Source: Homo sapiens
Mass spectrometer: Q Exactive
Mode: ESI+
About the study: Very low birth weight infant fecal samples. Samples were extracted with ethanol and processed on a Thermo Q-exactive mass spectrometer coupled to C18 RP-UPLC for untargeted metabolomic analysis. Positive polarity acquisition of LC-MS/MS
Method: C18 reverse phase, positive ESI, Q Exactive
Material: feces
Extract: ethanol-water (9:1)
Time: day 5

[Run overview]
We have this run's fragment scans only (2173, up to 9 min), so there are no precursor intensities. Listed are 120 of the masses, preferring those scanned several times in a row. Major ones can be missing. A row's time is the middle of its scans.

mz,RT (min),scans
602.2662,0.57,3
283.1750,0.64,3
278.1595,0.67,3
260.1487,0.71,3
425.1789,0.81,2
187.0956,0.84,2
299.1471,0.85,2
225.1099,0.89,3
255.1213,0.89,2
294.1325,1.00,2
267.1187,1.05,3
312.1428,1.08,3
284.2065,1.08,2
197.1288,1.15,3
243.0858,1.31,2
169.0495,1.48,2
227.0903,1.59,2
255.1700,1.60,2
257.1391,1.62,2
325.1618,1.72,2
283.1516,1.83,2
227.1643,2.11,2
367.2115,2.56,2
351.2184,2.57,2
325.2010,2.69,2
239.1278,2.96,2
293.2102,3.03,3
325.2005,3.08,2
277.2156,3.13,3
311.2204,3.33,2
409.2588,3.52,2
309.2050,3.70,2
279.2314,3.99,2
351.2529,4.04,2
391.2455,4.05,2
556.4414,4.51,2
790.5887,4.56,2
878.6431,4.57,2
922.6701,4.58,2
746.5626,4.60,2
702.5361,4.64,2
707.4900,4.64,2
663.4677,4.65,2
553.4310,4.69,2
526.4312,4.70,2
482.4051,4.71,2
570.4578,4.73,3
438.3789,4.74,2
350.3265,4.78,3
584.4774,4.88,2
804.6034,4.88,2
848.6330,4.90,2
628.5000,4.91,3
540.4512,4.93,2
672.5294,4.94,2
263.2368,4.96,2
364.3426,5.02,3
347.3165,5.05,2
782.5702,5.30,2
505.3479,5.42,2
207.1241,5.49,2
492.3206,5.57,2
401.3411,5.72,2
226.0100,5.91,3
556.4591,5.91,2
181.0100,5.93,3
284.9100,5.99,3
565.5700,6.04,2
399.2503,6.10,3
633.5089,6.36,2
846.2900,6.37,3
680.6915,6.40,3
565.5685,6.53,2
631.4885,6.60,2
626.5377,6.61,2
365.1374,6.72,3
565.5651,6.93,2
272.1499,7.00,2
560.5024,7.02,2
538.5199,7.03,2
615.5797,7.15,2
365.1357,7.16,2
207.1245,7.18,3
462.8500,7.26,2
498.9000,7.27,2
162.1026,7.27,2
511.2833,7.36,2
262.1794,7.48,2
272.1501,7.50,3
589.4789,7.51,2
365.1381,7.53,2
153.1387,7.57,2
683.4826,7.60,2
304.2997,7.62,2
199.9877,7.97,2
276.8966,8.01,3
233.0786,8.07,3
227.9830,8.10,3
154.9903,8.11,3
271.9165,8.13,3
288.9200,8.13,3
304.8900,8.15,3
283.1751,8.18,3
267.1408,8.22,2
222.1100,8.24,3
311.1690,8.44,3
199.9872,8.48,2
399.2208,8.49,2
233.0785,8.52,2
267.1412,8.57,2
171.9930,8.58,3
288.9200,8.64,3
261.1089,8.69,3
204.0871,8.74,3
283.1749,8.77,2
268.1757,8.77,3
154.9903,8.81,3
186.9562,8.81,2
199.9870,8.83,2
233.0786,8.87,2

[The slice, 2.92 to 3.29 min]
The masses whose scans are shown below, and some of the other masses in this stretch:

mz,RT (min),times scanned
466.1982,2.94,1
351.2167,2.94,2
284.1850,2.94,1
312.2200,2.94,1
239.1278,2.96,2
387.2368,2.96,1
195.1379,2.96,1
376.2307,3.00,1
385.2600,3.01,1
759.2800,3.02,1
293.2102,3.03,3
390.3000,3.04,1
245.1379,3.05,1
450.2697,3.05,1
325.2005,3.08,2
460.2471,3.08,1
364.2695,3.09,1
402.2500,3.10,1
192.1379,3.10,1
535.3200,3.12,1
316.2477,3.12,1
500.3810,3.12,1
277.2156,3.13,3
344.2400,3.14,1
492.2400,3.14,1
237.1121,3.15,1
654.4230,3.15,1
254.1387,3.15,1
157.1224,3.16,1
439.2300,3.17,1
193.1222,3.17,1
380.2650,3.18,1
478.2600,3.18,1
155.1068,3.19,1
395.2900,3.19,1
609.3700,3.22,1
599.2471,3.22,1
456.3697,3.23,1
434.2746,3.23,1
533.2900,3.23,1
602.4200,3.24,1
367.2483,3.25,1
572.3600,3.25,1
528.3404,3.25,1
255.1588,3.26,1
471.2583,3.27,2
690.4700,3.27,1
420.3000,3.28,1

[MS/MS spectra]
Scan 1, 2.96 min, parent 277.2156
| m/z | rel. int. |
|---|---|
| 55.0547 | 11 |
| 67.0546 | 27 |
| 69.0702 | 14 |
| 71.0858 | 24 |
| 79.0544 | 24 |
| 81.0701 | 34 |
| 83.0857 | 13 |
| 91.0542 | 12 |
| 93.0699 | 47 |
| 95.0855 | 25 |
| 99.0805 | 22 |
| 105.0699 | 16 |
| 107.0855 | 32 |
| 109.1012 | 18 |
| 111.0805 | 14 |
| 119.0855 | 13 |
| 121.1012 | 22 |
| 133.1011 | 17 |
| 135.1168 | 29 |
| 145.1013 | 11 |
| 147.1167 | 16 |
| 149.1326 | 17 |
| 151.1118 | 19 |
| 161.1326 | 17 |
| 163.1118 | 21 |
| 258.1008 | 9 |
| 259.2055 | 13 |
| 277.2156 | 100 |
Composition C18H29O2+; not identified further. (p = 1.00)

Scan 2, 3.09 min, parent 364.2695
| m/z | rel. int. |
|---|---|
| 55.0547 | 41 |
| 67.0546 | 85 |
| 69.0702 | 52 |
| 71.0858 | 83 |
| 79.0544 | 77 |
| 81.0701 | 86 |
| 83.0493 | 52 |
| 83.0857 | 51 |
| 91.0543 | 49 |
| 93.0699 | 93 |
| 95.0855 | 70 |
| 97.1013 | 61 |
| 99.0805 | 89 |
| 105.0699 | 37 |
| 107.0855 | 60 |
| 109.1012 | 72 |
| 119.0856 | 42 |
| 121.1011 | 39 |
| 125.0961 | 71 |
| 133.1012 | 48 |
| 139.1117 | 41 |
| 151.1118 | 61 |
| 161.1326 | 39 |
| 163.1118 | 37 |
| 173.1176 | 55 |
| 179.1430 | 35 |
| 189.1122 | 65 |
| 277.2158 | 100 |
Ion C18H38NO6+, likely [M+NH4]+ of C18H34O6; structure open. (p = 0.93)

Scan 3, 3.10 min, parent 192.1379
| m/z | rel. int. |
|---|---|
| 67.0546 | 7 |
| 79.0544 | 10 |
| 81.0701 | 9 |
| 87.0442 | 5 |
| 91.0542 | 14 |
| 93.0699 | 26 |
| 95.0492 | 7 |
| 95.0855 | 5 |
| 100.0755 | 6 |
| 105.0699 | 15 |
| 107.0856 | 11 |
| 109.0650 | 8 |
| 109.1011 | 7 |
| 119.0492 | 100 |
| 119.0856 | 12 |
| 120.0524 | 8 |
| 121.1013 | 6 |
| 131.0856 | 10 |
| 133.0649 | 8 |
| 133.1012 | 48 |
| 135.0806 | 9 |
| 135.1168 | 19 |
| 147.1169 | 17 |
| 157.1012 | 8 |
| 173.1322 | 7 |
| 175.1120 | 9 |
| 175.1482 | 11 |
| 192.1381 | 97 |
Assigned ions: 147.1169 C11H15+, 135.1168 C10H15+, 133.1012 C10H13+, 119.0492 C8H7O+, 105.0699 C8H9+, 93.0699 C7H9+. Composition C12H18NO+; not identified further. (p = 1.00)

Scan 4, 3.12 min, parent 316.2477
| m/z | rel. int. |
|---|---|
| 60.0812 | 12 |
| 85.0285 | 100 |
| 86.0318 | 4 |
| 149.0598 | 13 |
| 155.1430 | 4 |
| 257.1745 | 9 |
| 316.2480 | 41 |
Neutral losses: C3H9N (trimethylamine) to 257.1745. Marker ions: 85.0285 acylcarnitine marker, 60.0812 protonated trimethylamine. C17H33NO4, seen as [M+H]+: CAR 10:0. Branching and the place of the chain on the backbone are not determined.

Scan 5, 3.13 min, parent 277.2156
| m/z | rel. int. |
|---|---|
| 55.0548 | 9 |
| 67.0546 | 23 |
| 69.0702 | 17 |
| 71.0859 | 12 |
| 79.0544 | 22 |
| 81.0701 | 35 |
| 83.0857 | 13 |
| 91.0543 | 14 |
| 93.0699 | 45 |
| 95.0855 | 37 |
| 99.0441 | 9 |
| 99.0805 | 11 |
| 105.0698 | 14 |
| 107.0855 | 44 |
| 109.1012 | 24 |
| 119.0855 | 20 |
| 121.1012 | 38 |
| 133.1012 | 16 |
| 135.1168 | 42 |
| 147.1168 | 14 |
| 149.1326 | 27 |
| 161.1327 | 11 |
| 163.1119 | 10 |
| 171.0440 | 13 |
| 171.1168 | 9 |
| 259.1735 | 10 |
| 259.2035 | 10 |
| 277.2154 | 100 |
Fragments: 135.1168 C10H15+, 121.1012 C9H13+, 107.0855 C8H11+, 93.0699 C7H9+. Composition C18H29O2+; not identified further. (p = 1.00)

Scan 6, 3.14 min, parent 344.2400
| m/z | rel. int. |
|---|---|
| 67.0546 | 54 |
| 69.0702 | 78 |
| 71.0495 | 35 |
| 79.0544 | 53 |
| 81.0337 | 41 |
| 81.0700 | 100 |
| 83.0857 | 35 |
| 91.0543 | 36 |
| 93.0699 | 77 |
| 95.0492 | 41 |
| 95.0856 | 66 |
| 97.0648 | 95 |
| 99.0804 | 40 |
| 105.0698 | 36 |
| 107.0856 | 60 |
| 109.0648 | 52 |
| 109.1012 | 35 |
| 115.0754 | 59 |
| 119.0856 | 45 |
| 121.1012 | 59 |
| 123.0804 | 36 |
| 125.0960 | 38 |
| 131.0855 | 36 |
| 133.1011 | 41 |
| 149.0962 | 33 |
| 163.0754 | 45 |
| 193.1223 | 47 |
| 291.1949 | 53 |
Peaks explained: 107.0856 C8H11+, 97.0648 C6H9O+, 95.0856 C7H11+, 93.0699 C7H9+, 81.0700 C6H9+, 69.0702 C5H9+. Ion C18H34NO5+, likely [M+NH4]+ of C18H30O5; structure open. (p = 0.93)

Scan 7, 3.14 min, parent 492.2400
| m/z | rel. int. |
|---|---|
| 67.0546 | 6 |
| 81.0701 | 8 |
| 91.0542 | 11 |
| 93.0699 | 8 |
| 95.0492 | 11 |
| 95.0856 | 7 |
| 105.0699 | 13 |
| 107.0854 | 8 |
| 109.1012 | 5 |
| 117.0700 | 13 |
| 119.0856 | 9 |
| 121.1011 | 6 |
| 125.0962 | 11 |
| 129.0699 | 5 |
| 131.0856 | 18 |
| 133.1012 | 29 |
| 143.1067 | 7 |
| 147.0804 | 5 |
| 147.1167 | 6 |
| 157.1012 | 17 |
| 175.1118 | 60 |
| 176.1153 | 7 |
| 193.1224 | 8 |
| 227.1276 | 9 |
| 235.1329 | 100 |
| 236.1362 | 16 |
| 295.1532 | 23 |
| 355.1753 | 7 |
Assigned product ions: 295.1532 C16H23O5+, 235.1329 C14H19O3+, 175.1118 C12H15O+, 133.1012 C10H13+. Ion C22H38NO11+, likely [M+NH4]+ of C22H34O11; structure open. (p = 0.97)

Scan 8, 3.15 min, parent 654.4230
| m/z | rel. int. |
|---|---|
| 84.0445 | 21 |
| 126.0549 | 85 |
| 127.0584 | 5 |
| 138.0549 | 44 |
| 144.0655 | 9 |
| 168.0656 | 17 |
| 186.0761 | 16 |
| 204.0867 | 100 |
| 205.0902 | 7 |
Composition C35H60NO10+; not identified further. (p = 0.94)

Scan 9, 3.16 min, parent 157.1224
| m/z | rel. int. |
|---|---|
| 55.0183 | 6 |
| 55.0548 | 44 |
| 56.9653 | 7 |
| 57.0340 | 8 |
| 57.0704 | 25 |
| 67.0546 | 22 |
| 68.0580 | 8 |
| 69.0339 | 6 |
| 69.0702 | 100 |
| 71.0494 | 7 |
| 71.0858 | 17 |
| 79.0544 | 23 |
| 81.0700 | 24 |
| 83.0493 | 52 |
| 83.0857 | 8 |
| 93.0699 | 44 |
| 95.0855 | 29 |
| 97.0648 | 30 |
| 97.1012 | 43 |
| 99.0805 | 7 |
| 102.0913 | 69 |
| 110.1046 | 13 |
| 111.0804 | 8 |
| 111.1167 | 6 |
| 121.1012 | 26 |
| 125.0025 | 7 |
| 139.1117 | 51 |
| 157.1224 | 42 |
Ion C9H17O2+, likely [M+H]+ of C9H16O2; structure open. (p = 0.96)

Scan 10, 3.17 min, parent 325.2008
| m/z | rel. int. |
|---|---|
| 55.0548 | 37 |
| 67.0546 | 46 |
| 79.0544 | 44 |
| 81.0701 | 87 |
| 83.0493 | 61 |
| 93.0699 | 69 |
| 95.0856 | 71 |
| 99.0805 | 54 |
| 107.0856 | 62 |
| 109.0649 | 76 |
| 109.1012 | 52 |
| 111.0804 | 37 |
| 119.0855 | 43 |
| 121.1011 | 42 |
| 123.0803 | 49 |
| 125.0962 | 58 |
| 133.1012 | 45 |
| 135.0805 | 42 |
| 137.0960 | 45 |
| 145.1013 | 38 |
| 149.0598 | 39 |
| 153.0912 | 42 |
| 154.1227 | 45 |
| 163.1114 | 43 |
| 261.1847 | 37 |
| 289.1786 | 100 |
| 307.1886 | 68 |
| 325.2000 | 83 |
Fragments: 289.1786 C18H25O3+, 109.0649 C7H9O+, 95.0856 C7H11+, 81.0701 C6H9+. Composition C18H29O5+; not identified further. (p = 1.00)

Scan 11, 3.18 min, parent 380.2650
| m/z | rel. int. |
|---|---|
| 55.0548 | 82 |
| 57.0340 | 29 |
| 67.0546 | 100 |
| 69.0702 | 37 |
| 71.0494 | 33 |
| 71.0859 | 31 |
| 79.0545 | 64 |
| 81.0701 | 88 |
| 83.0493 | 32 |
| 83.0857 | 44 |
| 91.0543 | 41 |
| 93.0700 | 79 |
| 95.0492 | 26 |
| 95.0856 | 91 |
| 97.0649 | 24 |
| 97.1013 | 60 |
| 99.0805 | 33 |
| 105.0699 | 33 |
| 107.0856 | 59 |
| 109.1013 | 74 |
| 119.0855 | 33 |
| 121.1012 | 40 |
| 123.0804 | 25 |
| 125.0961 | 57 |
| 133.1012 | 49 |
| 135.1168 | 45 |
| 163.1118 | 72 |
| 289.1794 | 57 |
Assigned ions: 109.1013 C8H13+, 95.0856 C7H11+, 93.0700 C7H9+, 81.0701 C6H9+, 67.0546 C5H7+, 55.0548 C4H7+. Ion C18H38NO7+, likely [M+NH4]+ of C18H34O7; structure open. (p = 0.94)

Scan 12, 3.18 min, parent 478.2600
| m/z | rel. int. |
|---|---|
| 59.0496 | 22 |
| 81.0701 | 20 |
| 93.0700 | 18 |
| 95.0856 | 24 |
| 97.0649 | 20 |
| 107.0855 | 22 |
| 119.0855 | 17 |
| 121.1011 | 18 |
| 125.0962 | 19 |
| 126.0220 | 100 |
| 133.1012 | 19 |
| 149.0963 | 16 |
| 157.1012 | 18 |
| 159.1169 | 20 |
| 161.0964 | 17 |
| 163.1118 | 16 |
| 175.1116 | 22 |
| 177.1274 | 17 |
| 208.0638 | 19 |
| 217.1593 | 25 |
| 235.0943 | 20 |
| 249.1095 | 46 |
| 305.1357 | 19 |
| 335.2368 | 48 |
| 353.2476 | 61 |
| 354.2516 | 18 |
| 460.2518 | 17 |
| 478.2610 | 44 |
Ion C26H40NO5S+, likely [M+H]+ of C26H39NO5S; structure open. (p = 0.85).
Candidates, with the chance of each:
CC(CCC(=O)NCCS(=O)(=O)O)C1CCC2C3C=CC4=CC(=O)CCC4(C)C3CCC12C as [M+H]+ (in silico): 0.16
CC(CCC(=O)NCCS(=O)(=O)O)C1CCC2C3C(O)CC4=CC(=O)CCC4(C)C3CCC12C as [M+H-H2O]+: 0.05
something else: 0.79

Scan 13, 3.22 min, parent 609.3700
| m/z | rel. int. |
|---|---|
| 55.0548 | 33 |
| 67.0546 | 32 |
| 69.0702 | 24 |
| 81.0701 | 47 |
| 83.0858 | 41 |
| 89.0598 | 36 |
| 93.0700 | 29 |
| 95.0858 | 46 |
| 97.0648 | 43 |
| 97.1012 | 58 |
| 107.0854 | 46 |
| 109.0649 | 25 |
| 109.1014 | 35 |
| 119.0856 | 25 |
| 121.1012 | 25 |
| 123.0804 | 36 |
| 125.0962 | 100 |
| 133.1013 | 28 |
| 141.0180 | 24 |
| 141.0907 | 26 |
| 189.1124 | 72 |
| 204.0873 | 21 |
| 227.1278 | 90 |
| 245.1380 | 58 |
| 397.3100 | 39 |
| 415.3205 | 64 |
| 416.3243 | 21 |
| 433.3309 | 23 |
By mass alone: 107.0854 C8H11+, 97.1012 C7H13+, 95.0858 C7H11+, 83.0858 C6H11+, 81.0701 C6H9+.

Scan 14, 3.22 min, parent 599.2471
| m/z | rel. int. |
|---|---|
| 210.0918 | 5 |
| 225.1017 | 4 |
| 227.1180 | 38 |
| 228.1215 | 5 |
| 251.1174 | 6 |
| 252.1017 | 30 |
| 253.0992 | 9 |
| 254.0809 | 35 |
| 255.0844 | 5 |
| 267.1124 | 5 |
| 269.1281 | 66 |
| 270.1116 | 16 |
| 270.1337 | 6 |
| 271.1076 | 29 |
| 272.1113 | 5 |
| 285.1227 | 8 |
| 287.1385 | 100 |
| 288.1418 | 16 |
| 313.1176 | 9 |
Composition C33H35N4O7+; not identified further. (p = 0.97)

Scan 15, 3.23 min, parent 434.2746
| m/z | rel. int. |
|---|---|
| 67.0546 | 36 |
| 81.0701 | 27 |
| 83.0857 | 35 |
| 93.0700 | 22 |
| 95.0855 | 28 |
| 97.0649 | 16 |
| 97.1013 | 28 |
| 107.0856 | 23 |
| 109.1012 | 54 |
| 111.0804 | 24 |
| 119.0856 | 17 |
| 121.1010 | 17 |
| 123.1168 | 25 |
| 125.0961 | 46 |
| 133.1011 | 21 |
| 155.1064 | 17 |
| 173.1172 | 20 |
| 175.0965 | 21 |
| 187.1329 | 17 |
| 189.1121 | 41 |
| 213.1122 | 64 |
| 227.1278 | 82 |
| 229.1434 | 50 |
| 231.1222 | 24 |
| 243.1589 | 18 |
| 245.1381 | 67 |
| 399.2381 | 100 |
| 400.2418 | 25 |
Ion C21H40NO8+, likely [M+NH4]+ of C21H36O8; structure open. (p = 0.98)

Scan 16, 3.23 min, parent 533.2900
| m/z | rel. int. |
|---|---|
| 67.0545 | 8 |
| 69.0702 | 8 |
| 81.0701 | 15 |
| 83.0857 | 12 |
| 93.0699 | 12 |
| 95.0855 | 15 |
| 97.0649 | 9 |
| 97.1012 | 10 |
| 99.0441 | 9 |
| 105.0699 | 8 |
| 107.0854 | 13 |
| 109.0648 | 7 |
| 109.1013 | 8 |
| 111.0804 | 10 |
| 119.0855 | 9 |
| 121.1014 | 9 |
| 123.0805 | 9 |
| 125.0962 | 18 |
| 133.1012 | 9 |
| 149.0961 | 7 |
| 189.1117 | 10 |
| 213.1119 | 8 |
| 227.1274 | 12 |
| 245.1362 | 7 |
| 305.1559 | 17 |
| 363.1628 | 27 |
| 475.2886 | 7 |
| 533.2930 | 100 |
Ion C24H46NaO11+, likely [M+Na]+ of C24H46O11; structure open. This ion alone may not settle the call. (p = 0.79)

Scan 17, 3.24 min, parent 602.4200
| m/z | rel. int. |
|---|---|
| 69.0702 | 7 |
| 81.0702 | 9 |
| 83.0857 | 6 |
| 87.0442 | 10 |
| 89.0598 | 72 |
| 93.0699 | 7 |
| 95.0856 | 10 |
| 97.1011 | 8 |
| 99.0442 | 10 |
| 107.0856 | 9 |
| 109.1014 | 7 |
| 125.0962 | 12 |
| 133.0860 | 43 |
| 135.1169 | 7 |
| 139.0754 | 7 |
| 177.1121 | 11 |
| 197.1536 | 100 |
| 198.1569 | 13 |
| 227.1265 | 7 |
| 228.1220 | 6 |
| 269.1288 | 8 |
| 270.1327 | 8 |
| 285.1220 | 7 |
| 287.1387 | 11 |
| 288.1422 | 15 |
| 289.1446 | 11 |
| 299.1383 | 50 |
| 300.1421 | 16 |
By mass alone: 107.0856 C8H11+, 95.0856 C7H11+, 89.0598 C4H9O2+, 87.0442 C4H7O2+, 81.0702 C6H9+. Often a marker: 89.0598 (polyethylene glycol unit); isomers are possible.

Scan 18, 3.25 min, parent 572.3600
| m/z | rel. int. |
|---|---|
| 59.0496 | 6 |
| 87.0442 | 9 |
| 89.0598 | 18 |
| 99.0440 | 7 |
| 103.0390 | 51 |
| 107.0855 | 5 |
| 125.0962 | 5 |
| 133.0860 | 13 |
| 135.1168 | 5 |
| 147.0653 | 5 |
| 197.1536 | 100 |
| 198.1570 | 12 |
Fragment formulas: 197.1536 C12H21O2+, 133.0860 C6H13O3+, 103.0390 C4H7O3+, 99.0440 C5H7O2+, 89.0598 C4H9O2+, 87.0442 C4H7O2+. Ion C26H54NO12+, likely [M+NH4]+ of C26H50O12; structure open. (p = 0.99)

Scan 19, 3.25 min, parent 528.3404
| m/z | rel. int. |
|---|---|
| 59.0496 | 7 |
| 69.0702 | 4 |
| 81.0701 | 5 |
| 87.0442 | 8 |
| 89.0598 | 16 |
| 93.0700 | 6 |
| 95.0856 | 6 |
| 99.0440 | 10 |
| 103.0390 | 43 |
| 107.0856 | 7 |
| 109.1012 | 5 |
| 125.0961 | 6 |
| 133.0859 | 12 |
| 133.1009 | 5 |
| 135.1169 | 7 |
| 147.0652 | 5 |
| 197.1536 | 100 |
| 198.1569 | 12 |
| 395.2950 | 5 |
Fragments: 197.1536 C12H21O2+, 103.0390 C4H7O3+. Ion C24H50NO11+, likely [M+NH4]+ of C24H46O11; structure open. (p = 0.91)

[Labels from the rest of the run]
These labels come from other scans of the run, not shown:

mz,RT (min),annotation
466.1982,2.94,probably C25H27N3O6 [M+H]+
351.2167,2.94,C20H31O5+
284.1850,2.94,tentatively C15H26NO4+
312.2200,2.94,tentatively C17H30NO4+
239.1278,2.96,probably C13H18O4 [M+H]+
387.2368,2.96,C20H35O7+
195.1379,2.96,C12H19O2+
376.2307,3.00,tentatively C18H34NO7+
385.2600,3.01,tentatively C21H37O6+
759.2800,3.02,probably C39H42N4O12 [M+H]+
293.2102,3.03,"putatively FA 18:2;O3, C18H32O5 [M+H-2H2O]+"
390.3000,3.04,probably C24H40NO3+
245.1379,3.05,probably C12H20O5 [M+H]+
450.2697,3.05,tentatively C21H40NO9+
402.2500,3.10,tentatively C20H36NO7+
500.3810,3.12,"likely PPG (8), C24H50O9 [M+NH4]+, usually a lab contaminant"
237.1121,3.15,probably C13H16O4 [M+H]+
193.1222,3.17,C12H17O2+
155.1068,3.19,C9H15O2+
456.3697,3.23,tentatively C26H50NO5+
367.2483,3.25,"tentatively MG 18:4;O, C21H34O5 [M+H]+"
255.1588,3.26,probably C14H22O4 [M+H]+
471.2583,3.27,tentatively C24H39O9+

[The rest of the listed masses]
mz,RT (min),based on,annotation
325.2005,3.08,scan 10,C18H29O5+
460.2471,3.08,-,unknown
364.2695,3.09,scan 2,probably C18H34O6 [M+NH4]+
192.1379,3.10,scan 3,C12H18NO+
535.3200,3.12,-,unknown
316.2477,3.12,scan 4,"putatively CAR 10:0, C17H33NO4 [M+H]+"
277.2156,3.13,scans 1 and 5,C18H29O2+
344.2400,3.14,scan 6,probably C18H30O5 [M+NH4]+
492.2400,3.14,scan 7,probably C22H34O11 [M+NH4]+
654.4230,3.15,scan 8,C35H60NO10+
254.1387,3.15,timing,probably [M+NH4]+ of the molecule that gives 237.1121 (C13H16O4)
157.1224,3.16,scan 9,probably C9H16O2 [M+H]+
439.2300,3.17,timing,probably [M+Na]+ of the molecule that gives 434.2746 (C21H36O8)
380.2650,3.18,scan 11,probably C18H34O7 [M+NH4]+
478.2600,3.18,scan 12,probably C26H39NO5S [M+H]+
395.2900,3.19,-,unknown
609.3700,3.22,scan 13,unknown
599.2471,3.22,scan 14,C33H35N4O7+
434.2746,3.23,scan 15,probably C21H36O8 [M+NH4]+
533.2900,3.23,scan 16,probably C24H46O11 [M+Na]+
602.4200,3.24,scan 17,unknown
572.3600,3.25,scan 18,probably C26H50O12 [M+NH4]+
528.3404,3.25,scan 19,probably C24H46O11 [M+NH4]+
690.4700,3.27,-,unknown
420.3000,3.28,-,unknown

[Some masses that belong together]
- At 3.15 min, 2 masses probably come from one molecule, C13H16O4: 237.1121 [M+H]+ and 254.1387 [M+NH4]+.
- At 3.23 min, 2 masses probably come from one molecule, C21H36O8: 434.2746 [M+NH4]+ and 439.2300 [M+Na]+.